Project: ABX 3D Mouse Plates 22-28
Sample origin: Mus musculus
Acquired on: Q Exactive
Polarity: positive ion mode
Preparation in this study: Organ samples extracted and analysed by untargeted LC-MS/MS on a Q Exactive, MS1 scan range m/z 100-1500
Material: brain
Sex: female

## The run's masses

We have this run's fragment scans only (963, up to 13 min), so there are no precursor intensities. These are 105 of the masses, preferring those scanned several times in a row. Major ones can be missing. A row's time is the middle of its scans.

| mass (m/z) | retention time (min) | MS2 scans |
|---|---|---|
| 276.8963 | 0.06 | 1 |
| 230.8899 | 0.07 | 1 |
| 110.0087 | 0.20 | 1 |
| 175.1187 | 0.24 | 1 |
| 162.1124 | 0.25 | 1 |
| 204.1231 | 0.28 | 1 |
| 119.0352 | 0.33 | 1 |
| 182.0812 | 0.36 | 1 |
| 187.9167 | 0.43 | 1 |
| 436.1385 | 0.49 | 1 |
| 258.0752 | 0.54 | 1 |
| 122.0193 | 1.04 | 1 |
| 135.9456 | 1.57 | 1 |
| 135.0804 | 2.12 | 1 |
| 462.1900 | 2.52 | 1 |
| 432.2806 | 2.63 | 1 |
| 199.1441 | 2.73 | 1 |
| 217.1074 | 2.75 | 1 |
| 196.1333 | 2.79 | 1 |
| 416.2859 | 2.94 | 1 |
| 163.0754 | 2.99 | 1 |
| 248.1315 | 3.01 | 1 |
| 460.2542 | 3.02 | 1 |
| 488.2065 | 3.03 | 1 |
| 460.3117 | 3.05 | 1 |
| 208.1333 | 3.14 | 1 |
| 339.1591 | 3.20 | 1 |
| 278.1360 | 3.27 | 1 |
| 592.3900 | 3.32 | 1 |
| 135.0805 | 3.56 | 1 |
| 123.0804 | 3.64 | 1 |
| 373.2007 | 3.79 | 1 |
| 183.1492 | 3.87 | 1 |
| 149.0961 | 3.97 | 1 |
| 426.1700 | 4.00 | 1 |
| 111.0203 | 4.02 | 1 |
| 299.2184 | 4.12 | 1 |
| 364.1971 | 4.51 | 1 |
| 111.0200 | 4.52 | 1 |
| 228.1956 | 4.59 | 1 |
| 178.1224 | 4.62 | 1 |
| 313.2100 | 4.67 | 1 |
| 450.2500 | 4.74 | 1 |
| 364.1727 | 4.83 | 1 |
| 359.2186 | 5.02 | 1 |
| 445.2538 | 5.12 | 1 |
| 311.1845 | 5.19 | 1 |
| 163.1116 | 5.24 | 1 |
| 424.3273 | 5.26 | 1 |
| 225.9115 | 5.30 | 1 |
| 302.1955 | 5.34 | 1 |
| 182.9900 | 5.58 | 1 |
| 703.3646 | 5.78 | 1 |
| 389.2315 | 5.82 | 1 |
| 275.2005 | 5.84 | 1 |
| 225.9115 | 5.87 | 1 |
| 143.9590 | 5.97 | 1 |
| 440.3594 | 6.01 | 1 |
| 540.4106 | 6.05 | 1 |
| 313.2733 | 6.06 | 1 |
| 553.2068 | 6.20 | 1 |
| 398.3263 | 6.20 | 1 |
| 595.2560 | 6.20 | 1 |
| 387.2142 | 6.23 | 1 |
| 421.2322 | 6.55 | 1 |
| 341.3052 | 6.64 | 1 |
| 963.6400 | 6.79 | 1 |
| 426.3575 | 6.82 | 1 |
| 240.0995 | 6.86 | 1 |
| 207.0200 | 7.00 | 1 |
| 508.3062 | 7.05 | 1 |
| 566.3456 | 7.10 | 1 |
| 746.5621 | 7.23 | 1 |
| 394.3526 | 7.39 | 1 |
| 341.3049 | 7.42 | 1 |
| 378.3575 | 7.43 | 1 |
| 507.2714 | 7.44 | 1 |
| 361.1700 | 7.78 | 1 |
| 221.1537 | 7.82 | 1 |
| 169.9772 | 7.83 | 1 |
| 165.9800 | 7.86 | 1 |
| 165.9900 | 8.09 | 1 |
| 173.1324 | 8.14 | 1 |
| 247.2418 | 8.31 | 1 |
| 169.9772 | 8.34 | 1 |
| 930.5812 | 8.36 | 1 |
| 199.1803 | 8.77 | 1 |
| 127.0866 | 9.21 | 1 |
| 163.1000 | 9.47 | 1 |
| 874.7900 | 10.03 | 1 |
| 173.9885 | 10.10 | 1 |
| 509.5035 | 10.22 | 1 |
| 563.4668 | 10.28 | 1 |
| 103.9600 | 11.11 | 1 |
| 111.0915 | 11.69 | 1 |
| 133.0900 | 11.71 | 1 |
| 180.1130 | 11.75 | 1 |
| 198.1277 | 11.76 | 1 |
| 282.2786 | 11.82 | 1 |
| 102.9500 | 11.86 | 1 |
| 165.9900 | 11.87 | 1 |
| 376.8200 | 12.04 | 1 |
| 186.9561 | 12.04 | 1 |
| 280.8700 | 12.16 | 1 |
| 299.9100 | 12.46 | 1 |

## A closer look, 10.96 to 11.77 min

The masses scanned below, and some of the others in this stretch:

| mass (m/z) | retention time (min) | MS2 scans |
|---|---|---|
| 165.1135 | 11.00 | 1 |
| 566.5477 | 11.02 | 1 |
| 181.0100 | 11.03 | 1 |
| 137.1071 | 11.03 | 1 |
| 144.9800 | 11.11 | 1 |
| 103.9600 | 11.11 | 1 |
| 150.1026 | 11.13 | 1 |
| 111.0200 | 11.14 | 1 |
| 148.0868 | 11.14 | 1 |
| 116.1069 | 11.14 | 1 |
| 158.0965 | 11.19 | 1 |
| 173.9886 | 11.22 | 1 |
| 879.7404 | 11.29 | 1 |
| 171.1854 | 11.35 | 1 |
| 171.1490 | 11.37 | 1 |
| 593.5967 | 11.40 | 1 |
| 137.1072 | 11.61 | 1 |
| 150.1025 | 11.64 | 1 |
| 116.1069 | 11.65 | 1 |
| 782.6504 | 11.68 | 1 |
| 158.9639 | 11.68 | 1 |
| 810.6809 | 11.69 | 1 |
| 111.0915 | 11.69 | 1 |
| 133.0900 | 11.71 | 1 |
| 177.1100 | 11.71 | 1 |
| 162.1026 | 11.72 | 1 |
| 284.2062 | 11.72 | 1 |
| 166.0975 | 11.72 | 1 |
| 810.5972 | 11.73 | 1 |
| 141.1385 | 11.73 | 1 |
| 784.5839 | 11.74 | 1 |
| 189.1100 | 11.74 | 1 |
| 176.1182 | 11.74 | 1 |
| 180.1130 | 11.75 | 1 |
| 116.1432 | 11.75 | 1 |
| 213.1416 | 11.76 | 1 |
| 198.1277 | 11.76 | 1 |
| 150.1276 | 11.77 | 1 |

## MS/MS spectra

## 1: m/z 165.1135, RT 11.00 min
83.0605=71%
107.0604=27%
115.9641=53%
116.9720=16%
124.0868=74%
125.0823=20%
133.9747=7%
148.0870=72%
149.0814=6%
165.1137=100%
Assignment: The ion is C8H13N4+. (p = 1.00).
Peaks:
83.0605: C4H7N2+ (C4H6N2 lost)
107.0604: C6H7N2+ (C2H6N2 lost)
124.0868: C6H10N3+ (C2H3N lost)
125.0823: C5H9N4+ (C3H4 lost)
148.0870: C8H10N3+ (NH3 lost)
149.0814: C7H9N4+ (CH4 lost)
165.1137: C8H13N4+ precursor

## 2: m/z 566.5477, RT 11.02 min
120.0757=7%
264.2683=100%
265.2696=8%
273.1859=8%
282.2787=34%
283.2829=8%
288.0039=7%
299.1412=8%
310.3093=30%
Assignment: Level 3: Cer 18:1;O2/18:0 | C36H71NO3 | [M+H]+.
Peaks:
264.2683: C18H34N+
282.2787: C18H36NO+
310.3093: C20H40NO+

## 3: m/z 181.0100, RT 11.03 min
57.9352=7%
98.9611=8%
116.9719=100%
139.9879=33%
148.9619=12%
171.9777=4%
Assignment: Reads as inorganic or metal-containing ion. (p = 0.80)

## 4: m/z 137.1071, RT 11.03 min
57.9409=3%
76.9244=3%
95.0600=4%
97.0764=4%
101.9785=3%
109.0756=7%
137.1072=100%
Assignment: C8H13N2+; most likely C8H12N2 as [M+H]+. No structure assigned. (p = 0.95).
Peaks:
95.0600: C5H7N2+ (C3H6 lost)
97.0764: C5H9N2+ (C3H4 lost)
109.0756: C6H9N2+ (C2H4 lost)
137.1072: C8H13N2+ precursor
Chance of each structure for C8H12N2 [M+H]+:
14% 2-Methyl-3-propylpyrazine, CCCc1nccnc1C
8% 2-cyclobutyl-1-methylimidazole, Cn1ccnc1C1CCC1
7% 2-Methyl-5-propylpyrazine, CCCc1cnc(C)cn1
4% 3-ethenyl-1-ethyl-5-methylpyrazole, C=Cc1cc(C)n(CC)n1
4% 3,5-dimethyl-1-prop-2-enylpyrazole, C=CCn1nc(C)cc1C
63% not listed

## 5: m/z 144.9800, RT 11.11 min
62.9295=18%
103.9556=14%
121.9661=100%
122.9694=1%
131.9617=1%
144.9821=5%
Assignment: Reads as inorganic or metal-containing ion. This scan alone may not settle the call. (p = 0.78)

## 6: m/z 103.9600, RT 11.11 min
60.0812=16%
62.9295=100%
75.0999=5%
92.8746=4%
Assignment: Reads as inorganic or metal-containing ion. This scan alone may not settle the call. (p = 0.78)

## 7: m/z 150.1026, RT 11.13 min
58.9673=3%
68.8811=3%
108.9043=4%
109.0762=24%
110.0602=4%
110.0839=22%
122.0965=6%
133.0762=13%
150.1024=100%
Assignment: The ion is C8H12N3+. (p = 1.00).
Peaks:
109.0762: C6H9N2+ (C2H3N lost)
133.0762: C8H9N2+ (NH3 lost)
150.1024: C8H12N3+ precursor

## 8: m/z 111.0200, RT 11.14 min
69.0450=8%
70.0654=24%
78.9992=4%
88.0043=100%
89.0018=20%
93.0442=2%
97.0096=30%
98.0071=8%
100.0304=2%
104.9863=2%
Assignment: Unknown.

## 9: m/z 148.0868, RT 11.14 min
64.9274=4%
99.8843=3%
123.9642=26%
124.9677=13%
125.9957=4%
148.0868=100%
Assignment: Tentative composition C8H10N3+. This scan alone may not settle the call.

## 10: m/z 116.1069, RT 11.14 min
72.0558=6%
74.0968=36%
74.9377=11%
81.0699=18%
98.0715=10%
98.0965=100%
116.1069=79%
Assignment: The ion is C6H14NO+. (p = 1.00).
Peaks:
74.0968: C4H12N+ (C2H2O lost)
81.0699: C6H9+ (H2O + NH3 lost)
98.0965: C6H12N+ (H2O lost)
116.1069: C6H14NO+ precursor

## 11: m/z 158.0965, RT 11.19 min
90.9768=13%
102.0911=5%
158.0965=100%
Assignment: Reads as inorganic or metal-containing ion. This scan alone may not settle the call. (p = 0.78)

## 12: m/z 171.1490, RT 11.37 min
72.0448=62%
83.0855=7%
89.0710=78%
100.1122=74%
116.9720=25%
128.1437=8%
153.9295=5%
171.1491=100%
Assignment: C9H19N2O+; most likely C9H18N2O as [M+H]+. No structure assigned. (p = 0.91).
Peaks:
72.0448: C3H6NO+ (C6H13N lost)
83.0855: C6H11+ (C3H8N2O lost)
89.0710: C3H9N2O+ (C6H10 lost)
100.1122: C6H14N+ (C3H5NO lost)
128.1437: C8H18N+ (HNCO lost)
171.1491: C9H19N2O+ precursor

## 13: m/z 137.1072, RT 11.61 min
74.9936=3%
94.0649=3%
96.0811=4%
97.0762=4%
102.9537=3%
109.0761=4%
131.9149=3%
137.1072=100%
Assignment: The ion is C8H13N2+. (p = 0.98).
Peaks:
94.0649: C6H8N+ (C2H5N lost)
96.0811: C6H10N+ (C2H3N lost)
97.0762: C5H9N2+ (C3H4 lost)
109.0761: C6H9N2+ (C2H4 lost)
137.1072: C8H13N2+ precursor

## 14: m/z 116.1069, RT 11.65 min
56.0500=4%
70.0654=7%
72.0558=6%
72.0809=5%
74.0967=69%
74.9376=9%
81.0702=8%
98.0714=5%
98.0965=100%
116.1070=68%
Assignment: The ion is C6H14NO+. (p = 1.00).
Peaks:
70.0654: C4H8N+ (C2H6O lost)
72.0809: C4H10N+ (C2H4O lost)
74.0967: C4H12N+ (C2H2O lost)
81.0702: C6H9+ (H2O + NH3 lost)
98.0965: C6H12N+ (H2O lost)
116.1070: C6H14NO+ precursor

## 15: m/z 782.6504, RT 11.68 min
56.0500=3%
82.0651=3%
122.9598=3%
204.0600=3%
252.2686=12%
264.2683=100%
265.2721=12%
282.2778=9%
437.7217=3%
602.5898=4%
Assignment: Level 3: HexCer 18:1;O2/22:1 | C46H87NO8 | [M+H]+.
Peaks:
252.2686: C17H34N+
264.2683: C18H34N+

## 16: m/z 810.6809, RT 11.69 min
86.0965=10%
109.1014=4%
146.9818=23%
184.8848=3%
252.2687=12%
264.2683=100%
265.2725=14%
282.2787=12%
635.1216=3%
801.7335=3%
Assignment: [M+H]+ of HexCer 18:1;O2/24:1, C48H91NO8 (rule-based lipid annotation).
Peaks:
252.2687: C17H34N+
264.2683: C18H34N+
282.2787: C18H36NO+

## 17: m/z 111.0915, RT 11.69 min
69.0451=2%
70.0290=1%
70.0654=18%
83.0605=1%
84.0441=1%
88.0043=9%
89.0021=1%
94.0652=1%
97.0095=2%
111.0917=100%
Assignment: The ion is C6H11N2+. (p = 1.00).
Peaks:
69.0451: C3H5N2+ (C3H6 lost)
70.0654: C4H8N+ (C2H3N lost)
83.0605: C4H7N2+ (C2H4 lost)
111.0917: C6H11N2+ precursor

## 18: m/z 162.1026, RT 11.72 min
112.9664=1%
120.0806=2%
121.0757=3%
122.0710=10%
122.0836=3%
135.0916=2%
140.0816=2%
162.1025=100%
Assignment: The ion is C9H12N3+. (p = 1.00).
Peaks:
120.0806: C8H10N+ (CH2N2 lost)
121.0757: C7H9N2+ (C2H3N lost)
122.0710: C6H8N3+ (C3H4 lost)
122.0836: C7H10N2+•
135.0916: C8H11N2+ (HCN lost)
162.1025: C9H12N3+ precursor

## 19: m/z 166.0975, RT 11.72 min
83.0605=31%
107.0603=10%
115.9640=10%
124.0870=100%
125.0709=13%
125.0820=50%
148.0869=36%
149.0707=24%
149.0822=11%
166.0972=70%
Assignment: C8H12N3O+; most likely C8H11N3O as [M+H]+. No structure assigned. (p = 0.98).
Peaks:
83.0605: C4H7N2+ (C4H5NO lost)
107.0603: C6H7N2+ (C2H5NO lost)
124.0870: C6H10N3+ (C2H2O lost)
125.0709: C6H9N2O+ (C2H3N lost)
148.0869: C8H10N3+ (H2O lost)
149.0707: C8H9N2O+ (NH3 lost)
166.0972: C8H12N3O+ precursor

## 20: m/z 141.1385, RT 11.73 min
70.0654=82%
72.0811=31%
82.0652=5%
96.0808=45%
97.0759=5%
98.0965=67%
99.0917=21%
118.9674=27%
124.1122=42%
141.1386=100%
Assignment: C8H17N2+; most likely C8H16N2 as [M+H]+. No structure assigned. (p = 0.73).
Peaks:
70.0654: C4H8N+ (C4H9N lost)
72.0811: C4H10N+ (C4H7N lost)
82.0652: C5H8N+ (C3H9N lost)
96.0808: C6H10N+ (C2H7N lost)
97.0759: C5H9N2+ (C3H8 lost)
98.0965: C6H12N+ (C2H5N lost)
99.0917: C5H11N2+ (C3H6 lost)
124.1122: C8H14N+ (NH3 lost)
141.1386: C8H17N2+ precursor

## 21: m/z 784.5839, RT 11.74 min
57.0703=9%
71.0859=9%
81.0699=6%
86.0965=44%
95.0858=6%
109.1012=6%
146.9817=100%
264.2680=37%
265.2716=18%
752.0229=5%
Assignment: C42H84NNaO8P+; most likely C42H84NO8P as [M+Na]+. No structure assigned. (p = 0.91). Class: Glycerophospholipids.
Peaks:
57.0703: C4H9+
71.0859: C5H11+
81.0699: C6H9+
86.0965: C5H12N+
95.0858: C7H11+
109.1012: C8H13+
146.9817: C2H5NaO4P+
264.2680: C18H34N+

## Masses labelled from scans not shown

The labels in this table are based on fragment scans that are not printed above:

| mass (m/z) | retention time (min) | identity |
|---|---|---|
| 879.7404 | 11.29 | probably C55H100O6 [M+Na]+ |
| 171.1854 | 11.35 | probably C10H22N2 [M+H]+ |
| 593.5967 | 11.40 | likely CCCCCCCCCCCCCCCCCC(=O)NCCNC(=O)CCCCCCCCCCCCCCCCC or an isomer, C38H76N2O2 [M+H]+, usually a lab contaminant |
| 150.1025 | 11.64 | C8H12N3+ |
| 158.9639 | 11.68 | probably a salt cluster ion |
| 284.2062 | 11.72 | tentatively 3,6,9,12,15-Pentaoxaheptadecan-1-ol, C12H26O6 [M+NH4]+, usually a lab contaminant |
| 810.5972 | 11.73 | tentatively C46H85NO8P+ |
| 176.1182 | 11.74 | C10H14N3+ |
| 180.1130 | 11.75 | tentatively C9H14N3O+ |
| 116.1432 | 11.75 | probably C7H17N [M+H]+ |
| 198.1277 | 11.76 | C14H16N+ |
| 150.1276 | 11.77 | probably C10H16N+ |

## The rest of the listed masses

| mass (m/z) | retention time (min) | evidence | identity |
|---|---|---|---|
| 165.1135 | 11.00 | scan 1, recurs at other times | C8H13N4+ (perhaps background, or a peak's tail) |
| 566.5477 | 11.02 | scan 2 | Cer 18:1;O2/18:0, C36H71NO3 [M+H]+ |
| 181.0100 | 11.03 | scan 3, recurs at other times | probably an inorganic or metal-containing ion (perhaps background, or a peak's tail) |
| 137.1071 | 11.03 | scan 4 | probably C8H12N2 [M+H]+ |
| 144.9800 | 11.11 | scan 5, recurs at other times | probably an inorganic or metal-containing ion (perhaps background, or a peak's tail) |
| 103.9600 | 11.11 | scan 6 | probably an inorganic or metal-containing ion |
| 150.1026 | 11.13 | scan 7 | C8H12N3+ |
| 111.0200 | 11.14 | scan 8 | no label |
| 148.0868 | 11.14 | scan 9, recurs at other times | tentatively C8H10N3+ (perhaps background, or a peak's tail) |
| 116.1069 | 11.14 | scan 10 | C6H14NO+ |
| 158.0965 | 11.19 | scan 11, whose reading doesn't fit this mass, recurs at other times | no label (perhaps background, or a peak's tail) |
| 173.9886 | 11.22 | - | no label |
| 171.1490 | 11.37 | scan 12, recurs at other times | probably C9H18N2O [M+H]+ (perhaps background, or a peak's tail) |
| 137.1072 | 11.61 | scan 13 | C8H13N2+ |
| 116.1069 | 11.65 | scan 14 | C6H14NO+ |
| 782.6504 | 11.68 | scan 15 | HexCer 18:1;O2/22:1, C46H87NO8 [M+H]+ |
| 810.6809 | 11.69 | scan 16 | HexCer 18:1;O2/24:1, C48H91NO8 [M+H]+ |
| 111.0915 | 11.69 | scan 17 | C6H11N2+ |
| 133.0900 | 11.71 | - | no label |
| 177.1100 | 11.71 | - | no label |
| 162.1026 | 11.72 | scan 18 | C9H12N3+ |
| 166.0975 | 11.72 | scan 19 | probably C8H11N3O [M+H]+ |
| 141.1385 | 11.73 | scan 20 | probably C8H16N2 [M+H]+ |
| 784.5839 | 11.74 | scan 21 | probably C42H84NO8P [M+Na]+ |
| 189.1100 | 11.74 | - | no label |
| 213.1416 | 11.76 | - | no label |